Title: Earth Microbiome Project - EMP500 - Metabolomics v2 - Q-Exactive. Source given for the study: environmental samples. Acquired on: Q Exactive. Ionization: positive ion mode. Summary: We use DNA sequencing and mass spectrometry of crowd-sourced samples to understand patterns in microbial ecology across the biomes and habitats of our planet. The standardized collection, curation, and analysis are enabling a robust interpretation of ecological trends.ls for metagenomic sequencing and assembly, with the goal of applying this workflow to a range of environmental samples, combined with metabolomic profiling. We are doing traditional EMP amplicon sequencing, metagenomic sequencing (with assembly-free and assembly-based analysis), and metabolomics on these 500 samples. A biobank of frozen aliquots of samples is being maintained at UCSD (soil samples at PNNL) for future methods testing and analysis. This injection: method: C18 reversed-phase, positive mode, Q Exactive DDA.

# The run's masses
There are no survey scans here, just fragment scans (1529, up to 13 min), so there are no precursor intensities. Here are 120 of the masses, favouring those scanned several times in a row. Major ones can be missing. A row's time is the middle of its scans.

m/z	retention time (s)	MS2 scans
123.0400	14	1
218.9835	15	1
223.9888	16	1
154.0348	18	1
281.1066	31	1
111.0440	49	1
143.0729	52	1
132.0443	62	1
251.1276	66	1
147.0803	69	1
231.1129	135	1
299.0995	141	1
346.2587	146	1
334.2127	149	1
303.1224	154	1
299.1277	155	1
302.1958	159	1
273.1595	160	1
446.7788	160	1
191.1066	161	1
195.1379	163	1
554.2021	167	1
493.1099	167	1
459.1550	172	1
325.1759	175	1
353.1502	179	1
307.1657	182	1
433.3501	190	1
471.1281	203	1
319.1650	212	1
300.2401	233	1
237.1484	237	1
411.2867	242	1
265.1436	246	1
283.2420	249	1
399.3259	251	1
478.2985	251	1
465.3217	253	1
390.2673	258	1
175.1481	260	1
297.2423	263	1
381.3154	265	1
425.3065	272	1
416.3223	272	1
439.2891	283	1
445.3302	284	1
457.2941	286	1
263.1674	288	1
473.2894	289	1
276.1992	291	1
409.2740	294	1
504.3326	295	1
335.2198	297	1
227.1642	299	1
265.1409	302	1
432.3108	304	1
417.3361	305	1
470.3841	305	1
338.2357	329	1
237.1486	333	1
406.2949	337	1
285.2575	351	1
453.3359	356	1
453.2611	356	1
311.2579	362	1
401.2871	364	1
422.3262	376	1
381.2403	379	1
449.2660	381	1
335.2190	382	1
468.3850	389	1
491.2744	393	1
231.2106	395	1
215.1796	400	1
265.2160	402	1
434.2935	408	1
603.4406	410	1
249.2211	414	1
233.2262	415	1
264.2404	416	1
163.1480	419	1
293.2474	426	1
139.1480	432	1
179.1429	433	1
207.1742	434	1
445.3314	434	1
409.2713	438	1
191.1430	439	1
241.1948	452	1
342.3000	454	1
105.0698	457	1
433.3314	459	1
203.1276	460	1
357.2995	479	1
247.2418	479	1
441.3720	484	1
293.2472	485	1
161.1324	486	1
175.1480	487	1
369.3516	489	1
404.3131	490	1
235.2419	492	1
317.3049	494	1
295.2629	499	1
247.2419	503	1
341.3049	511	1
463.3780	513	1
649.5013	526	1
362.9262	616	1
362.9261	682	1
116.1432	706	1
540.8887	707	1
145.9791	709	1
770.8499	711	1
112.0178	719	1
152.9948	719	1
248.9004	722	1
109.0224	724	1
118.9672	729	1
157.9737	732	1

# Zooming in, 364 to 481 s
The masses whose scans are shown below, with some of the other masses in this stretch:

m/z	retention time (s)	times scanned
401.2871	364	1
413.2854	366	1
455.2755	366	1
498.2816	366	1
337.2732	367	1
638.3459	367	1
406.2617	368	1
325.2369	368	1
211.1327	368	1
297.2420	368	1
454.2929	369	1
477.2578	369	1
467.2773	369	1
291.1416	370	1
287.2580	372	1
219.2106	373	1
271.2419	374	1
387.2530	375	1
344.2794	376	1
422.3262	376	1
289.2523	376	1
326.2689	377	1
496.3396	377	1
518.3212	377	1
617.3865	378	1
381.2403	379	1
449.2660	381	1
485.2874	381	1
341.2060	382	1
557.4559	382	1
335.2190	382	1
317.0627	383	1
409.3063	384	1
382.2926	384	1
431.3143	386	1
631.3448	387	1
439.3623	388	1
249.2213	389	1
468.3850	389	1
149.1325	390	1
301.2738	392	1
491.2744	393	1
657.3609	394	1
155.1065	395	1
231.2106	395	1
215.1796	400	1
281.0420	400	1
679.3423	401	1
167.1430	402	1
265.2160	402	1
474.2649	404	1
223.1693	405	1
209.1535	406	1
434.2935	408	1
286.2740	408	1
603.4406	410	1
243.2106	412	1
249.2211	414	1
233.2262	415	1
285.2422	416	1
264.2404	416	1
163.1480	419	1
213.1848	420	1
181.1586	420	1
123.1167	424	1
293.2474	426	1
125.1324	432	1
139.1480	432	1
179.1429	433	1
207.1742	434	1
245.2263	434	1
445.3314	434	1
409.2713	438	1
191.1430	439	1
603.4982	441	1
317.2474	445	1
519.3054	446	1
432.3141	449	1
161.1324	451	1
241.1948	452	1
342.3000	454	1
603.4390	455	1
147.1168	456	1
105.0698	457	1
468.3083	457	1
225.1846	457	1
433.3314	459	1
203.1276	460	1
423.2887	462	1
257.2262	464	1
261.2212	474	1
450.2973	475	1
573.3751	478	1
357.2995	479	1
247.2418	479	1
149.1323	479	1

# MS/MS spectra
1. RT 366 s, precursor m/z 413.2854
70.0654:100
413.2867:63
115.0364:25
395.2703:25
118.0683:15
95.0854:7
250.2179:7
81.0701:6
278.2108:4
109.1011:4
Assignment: Low-mass fragments fit 95.0854 C7H11+, 81.0701 C6H9+, 70.0654 C4H8N+. Commonly read as 70.0654 (proline immonium), though other structures fit.

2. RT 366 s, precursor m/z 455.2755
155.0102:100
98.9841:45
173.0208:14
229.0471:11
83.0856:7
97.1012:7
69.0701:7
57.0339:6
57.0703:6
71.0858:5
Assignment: Fragment formulas: 173.0208 C3H10O6P+, 155.0102 C3H8O5P+, 98.9841 H4O4P+. Tentatively the lipid LPG O-15:1 (C21H43O8P, [M+H]+).

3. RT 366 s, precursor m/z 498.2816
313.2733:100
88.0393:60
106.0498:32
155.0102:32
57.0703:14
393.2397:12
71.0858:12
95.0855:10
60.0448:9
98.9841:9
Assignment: Assigned ions: 313.2733 C19H37O3+, 88.0393 C3H6NO2+. Tentatively the lipid LPS 16:0 (C22H44NO9P, [M+H]+).

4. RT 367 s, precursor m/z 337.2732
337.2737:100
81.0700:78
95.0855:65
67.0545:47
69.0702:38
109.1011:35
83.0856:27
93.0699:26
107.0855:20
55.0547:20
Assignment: Fragments: 109.1011 C8H13+, 95.0855 C7H11+, 83.0856 C6H11+, 81.0700 C6H9+, 69.0702 C5H9+, 67.0545 C5H7+. Composition C21H37O3+; not identified further.

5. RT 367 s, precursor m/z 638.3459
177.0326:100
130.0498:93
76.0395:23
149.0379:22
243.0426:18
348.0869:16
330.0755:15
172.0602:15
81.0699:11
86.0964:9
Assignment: Low-mass fragments fit 172.0602 C7H10NO4+, 130.0498 C5H8NO3+, 86.0964 C5H12N+, 81.0699 C6H9+, 76.0395 C2H6NO2+.

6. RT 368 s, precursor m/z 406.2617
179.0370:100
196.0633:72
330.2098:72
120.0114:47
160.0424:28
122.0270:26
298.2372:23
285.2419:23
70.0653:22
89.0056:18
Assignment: Peaks explained: 330.2098 C17H32NO3S+, 196.0633 C6H14NO4S+, 179.0370 C6H11O4S+. Ion formula probably C20H40NO5S+.
Ranked candidates for C20H39NO5S [M+H]+:
- CCCCCCCCCCCCCC(=O)NC(CSCC(O)CO)C(=O)O 0.15
- CCCCCCCCCCCCCC(=O)NC(CSC(CO)CO)C(=O)O 0.15
- something else 0.70

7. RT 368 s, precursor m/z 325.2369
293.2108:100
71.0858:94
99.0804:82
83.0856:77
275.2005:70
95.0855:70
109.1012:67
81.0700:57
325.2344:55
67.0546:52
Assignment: Peaks explained: 99.0804 C6H11O+, 71.0858 C5H11+. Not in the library, but it fragments like FA 18:3;O offset by +30.0106 = +CH2O. Formula C19H32O4, [M+H]+. The link is tentative.

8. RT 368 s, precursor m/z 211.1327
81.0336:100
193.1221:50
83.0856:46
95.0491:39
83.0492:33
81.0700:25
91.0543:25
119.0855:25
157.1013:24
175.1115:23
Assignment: Fragments: 193.1221 C12H17O2+, 95.0491 C6H7O+, 83.0856 C6H11+, 83.0492 C5H7O+, 81.0700 C6H9+, 81.0336 C5H5O+. Composition C12H19O3+; not identified further.

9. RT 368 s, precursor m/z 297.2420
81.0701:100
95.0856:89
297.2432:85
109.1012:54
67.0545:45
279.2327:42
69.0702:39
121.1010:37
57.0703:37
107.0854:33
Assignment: Fragment formulas: 109.1012 C8H13+, 95.0856 C7H11+, 81.0701 C6H9+, 67.0545 C5H7+. Tentatively the lipid FA 18:1;O2 (C18H34O4, [M+H-H2O]+).

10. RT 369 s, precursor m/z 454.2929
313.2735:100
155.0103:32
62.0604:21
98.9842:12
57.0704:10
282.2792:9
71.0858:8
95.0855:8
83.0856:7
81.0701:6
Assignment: Peaks explained: 313.2735 C19H37O3+, 155.0103 C3H8O5P+. Fragments are those of a lysophosphatidylethanolamine. Mass fits LPE 16:0, C21H44NO7P, as [M+H]+.

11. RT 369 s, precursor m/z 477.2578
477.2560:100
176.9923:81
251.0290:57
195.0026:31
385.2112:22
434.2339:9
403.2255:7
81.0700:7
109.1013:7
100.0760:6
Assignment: Comes out with scan 2, and the two masses fit one molecule, C21H43O8P, as [M+H]+ there and [M+Na]+ here. Assigned ions: 251.0290 C6H13NaO7P+, 176.9923 C3H7NaO5P+. Tentatively the lipid LPG O-15:1 (C21H43O8P, [M+Na]+).

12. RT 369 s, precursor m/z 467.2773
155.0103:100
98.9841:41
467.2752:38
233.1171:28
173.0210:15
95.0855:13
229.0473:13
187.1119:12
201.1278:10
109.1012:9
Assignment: Assigned ions: 233.1171 C14H17O3+, 155.0103 C3H8O5P+, 98.9841 H4O4P+. Ion C22H44O8P+, likely [M+H]+ of C22H43O8P; structure open.

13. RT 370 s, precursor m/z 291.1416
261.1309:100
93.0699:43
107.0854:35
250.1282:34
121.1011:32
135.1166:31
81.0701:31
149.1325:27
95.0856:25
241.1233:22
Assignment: Tentative formulas, best first: C17H23O2S+ 0.74. Assuming C17H23O2S+: assigned ions: 261.1309 C16H21OS+, 93.0699 C7H9+. Losses from the precursor: CH2O to 261.1309.

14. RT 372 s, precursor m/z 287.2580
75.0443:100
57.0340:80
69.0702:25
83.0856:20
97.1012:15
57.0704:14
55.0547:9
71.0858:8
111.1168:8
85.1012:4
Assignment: Fragment formulas: 97.1012 C7H13+, 83.0856 C6H11+, 75.0443 C3H7O2+, 69.0702 C5H9+, 57.0704 C4H9+, 57.0340 C3H5O+. Ion C17H35O3+, likely [M+H]+ of C17H34O3; structure open.

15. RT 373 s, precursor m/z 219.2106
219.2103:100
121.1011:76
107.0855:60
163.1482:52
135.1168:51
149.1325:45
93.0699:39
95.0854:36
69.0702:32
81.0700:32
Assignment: Peaks explained: 163.1482 C12H19+, 149.1325 C11H17+, 107.0855 C8H11+. Composition C16H27+; not identified further.

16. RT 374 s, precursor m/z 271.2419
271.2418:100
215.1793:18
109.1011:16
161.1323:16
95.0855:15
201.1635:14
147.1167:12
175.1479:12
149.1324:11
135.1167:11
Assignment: Fragment formulas: 215.1793 C16H23+, 109.1011 C8H13+. Composition C20H31+; not identified further.

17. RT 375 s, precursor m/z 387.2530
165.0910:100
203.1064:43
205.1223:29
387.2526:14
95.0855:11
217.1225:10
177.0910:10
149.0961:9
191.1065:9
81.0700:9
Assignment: Assigned product ions: 217.1225 C14H17O2+, 205.1223 C13H17O2+, 203.1064 C13H15O2+, 177.0910 C11H13O2+, 165.0910 C10H13O2+, 95.0855 C7H11+. Composition C24H35O4+; not identified further.

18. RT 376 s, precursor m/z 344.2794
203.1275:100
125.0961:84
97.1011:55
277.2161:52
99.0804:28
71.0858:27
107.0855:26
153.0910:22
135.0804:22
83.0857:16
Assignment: Peaks explained: 277.2161 C18H29O2+, 203.1275 C10H19O4+, 125.0961 C8H13O+, 99.0804 C6H11O+, 97.1011 C7H13+, 71.0858 C5H11+. Composition C19H38NO4+; not identified further.

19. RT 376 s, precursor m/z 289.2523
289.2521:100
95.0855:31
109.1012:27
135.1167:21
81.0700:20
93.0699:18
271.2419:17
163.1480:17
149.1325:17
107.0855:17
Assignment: Peaks explained: 271.2419 C20H31+, 163.1480 C12H19+, 109.1012 C8H13+, 95.0855 C7H11+, 93.0699 C7H9+, 81.0700 C6H9+. Composition C20H33O+; not identified further.

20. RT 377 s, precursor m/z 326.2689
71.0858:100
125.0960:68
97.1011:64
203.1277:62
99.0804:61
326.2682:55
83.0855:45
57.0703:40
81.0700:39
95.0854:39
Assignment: Peaks explained: 125.0960 C8H13O+, 99.0804 C6H11O+, 97.1011 C7H13+, 71.0858 C5H11+. Composition C19H36NO3+; not identified further. Likely class: Fatty Acyls.

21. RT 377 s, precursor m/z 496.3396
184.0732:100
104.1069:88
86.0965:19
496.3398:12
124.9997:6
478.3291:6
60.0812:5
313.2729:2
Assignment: Fragments: 184.0732 C5H15NO4P+, 104.1069 C5H14NO+, 86.0965 C5H12N+. Level 3: LPC 16:0 | C24H50NO7P | [M+H]+.

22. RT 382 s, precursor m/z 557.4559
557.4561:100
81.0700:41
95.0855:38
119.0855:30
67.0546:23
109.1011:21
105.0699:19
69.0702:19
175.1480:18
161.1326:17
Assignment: Assigned product ions: 95.0855 C7H11+, 81.0700 C6H9+. Level 3: related to DG 36:6, with -C3H4O (-56.0262 Da). Formula C36H60O4, [M+H]+. Treat the relationship as a lead only.

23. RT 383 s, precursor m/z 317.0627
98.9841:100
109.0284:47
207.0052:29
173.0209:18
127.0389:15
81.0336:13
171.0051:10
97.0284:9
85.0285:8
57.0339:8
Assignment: Fragment formulas: 207.0052 C6H8O6P+, 109.0284 C6H5O2+, 98.9841 H4O4P+. Composition C9H18O10P+; not identified further.

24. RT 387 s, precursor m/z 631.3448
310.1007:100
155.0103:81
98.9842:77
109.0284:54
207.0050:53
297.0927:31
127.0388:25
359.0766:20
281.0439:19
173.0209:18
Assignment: Low-mass fragments fit 127.0388 C6H7O3+, 109.0284 C6H5O2+.

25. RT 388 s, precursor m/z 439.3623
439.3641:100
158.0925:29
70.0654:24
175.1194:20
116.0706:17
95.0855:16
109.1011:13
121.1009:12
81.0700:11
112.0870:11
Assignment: Assigned ions: 175.1194 C6H15N4O2+, 158.0925 C6H12N3O2+, 116.0706 C5H10NO2+, 109.1011 C8H13+, 95.0855 C7H11+, 70.0654 C4H8N+. Formula C24H46N4O3 ([M+H]+), rings plus double bonds: 4. No structure assigned.

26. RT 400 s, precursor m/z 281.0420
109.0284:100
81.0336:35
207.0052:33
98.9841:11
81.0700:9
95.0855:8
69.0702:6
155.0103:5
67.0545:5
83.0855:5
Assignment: Tentative formulas, best first: C9H14O8P+ 0.57; C14H10NaO5+ 0.13. The first would be C9H13O8P as [M+H]+. Assuming C9H14O8P+: fragments: 207.0052 C6H8O6P+, 109.0284 C6H5O2+, 98.9841 H4O4P+, 81.0336 C5H5O+.

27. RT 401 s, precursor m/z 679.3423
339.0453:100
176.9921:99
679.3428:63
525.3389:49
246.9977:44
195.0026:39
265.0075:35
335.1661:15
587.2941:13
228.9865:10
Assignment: Ion formula probably C30H57NaO13P+.

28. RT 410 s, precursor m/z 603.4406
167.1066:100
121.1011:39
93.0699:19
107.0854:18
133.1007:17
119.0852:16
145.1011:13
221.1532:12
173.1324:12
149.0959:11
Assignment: Ion formula probably C40H59O4+. Another ion of the same compound would help confirm this.

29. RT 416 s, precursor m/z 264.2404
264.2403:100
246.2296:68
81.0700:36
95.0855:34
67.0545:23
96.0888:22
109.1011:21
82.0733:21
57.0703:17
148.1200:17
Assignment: Composition C18H31O+; not identified further. What was isolated is the M+1 isotope of that ion.

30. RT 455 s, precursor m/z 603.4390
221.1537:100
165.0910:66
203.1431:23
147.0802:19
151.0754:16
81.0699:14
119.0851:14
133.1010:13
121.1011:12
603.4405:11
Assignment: Fragments: 221.1537 C14H21O2+, 165.0910 C10H13O2+. Ion formula probably C40H59O4+.

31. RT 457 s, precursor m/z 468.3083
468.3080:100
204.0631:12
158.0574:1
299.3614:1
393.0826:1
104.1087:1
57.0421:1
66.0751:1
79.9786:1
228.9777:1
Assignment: Tentatively the lipid FA 18:1 amide of tyrosine (C27H43NO4, [M+Na]+). Another ion of the same compound would help confirm this.

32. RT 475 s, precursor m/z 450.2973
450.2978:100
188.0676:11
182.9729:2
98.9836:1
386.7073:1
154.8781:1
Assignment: Probably FA 18:2 amide of phenylalanine, C27H41NO3, as [M+Na]+. Another ion of the same compound would help confirm this.

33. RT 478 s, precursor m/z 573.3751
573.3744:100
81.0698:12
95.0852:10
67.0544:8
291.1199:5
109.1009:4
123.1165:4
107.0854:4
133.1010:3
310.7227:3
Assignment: Tentative formulas, best first: C32H54NaO7+ 0.14. Low-mass fragments fit 123.1165 C9H15+, 109.1009 C8H13+, 95.0852 C7H11+, 81.0698 C6H9+, 67.0544 C5H7+.

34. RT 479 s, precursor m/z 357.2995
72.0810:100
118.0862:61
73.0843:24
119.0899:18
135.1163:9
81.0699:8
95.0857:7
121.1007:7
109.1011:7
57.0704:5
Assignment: Assigned ions: 109.1011 C8H13+, 95.0857 C7H11+, 81.0699 C6H9+. Composition C21H41O4+; not identified further. Some main peaks are unassigned, so the spectrum may be mixed.

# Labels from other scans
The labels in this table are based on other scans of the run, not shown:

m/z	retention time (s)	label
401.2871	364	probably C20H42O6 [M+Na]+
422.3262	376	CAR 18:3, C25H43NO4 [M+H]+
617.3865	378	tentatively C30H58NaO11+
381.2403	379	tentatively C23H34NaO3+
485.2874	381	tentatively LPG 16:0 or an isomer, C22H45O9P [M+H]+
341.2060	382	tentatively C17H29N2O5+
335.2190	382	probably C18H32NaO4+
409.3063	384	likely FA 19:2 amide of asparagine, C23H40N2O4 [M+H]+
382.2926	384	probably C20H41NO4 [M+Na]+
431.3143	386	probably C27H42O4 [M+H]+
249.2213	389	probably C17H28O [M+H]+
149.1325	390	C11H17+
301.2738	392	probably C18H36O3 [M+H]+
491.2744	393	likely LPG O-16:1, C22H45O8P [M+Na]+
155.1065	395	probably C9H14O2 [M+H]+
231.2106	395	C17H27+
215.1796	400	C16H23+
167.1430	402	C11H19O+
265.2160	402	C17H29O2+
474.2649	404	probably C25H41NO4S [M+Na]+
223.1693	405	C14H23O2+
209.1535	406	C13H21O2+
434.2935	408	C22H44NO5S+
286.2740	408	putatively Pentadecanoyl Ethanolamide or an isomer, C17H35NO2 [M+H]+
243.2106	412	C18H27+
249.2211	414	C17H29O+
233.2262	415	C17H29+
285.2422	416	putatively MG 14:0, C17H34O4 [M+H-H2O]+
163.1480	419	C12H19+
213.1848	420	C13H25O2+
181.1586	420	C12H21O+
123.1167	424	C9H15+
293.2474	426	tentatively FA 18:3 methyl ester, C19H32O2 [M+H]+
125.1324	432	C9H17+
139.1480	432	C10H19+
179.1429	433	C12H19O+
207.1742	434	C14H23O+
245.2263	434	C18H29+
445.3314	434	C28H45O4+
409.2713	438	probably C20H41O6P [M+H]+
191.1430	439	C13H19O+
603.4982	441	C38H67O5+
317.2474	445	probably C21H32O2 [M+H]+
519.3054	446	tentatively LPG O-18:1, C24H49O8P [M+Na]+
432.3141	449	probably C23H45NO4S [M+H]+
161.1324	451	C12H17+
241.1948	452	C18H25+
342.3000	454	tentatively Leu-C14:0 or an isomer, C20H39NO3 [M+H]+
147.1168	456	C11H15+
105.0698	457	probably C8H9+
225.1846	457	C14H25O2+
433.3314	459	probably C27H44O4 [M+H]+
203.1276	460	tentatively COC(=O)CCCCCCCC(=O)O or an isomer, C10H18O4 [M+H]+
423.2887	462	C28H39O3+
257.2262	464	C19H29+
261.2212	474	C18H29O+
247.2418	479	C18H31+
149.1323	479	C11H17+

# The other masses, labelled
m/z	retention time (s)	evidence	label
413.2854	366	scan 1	not assigned
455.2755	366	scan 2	tentatively LPG O-15:1, C21H43O8P [M+H]+
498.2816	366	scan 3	tentatively LPS 16:0, C22H44NO9P [M+H]+
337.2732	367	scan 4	C21H37O3+
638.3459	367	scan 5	not assigned
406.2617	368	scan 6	tentatively C20H40NO5S+
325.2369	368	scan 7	probably C19H32O4 [M+H]+
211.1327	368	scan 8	C12H19O3+
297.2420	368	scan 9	tentatively FA 18:1;O2, C18H34O4 [M+H-H2O]+
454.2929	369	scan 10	LPE 16:0, C21H44NO7P [M+H]+
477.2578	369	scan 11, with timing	probably [M+Na]+ of the molecule that gives 455.2755 (tentatively LPG O-15:1)
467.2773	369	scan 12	probably C22H43O8P [M+H]+
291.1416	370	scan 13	not assigned
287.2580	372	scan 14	probably C17H34O3 [M+H]+
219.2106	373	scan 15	C16H27+
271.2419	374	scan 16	C20H31+
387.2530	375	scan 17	C24H35O4+
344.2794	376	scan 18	C19H38NO4+
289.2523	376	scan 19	C20H33O+
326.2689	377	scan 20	C19H36NO3+
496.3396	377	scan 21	LPC 16:0, C24H50NO7P [M+H]+
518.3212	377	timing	probably [M+Na]+ of the molecule that gives 496.3396 (LPC 16:0)
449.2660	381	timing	probably [M+H-2H2O]+ of the molecule that gives 485.2874 (tentatively LPG 16:0 or an isomer)
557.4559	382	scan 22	probably C36H60O4 [M+H]+
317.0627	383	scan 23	C9H18O10P+
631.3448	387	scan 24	not assigned
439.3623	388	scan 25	probably C24H46N4O3 [M+H]+
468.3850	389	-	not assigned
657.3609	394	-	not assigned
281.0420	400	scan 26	not assigned
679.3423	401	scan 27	tentatively C30H57NaO13P+
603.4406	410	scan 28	tentatively C40H59O4+
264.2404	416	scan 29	perhaps an isotope peak of C18H31O+
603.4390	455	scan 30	tentatively C40H59O4+
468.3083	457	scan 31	tentatively FA 18:1 amide of tyrosine, C27H43NO4 [M+Na]+
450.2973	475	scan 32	likely FA 18:2 amide of phenylalanine, C27H41NO3 [M+Na]+
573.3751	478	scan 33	not assigned
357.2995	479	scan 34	probably C21H41O4+ (the spectrum may be mixed)

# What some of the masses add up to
- At 366 s, 2 masses probably come from one molecule, tentatively LPG O-15:1 (C21H43O8P): 455.2755 [M+H]+ and 477.2578 [M+Na]+.
- At 377 s, 2 masses probably come from one molecule, LPC 16:0 (C24H50NO7P): 496.3396 [M+H]+ and 518.3212 [M+Na]+.
- At 381 s, 2 masses probably come from one molecule, tentatively LPG 16:0 or an isomer (C22H45O9P): 485.2874 [M+H]+ and 449.2660 [M+H-2H2O]+.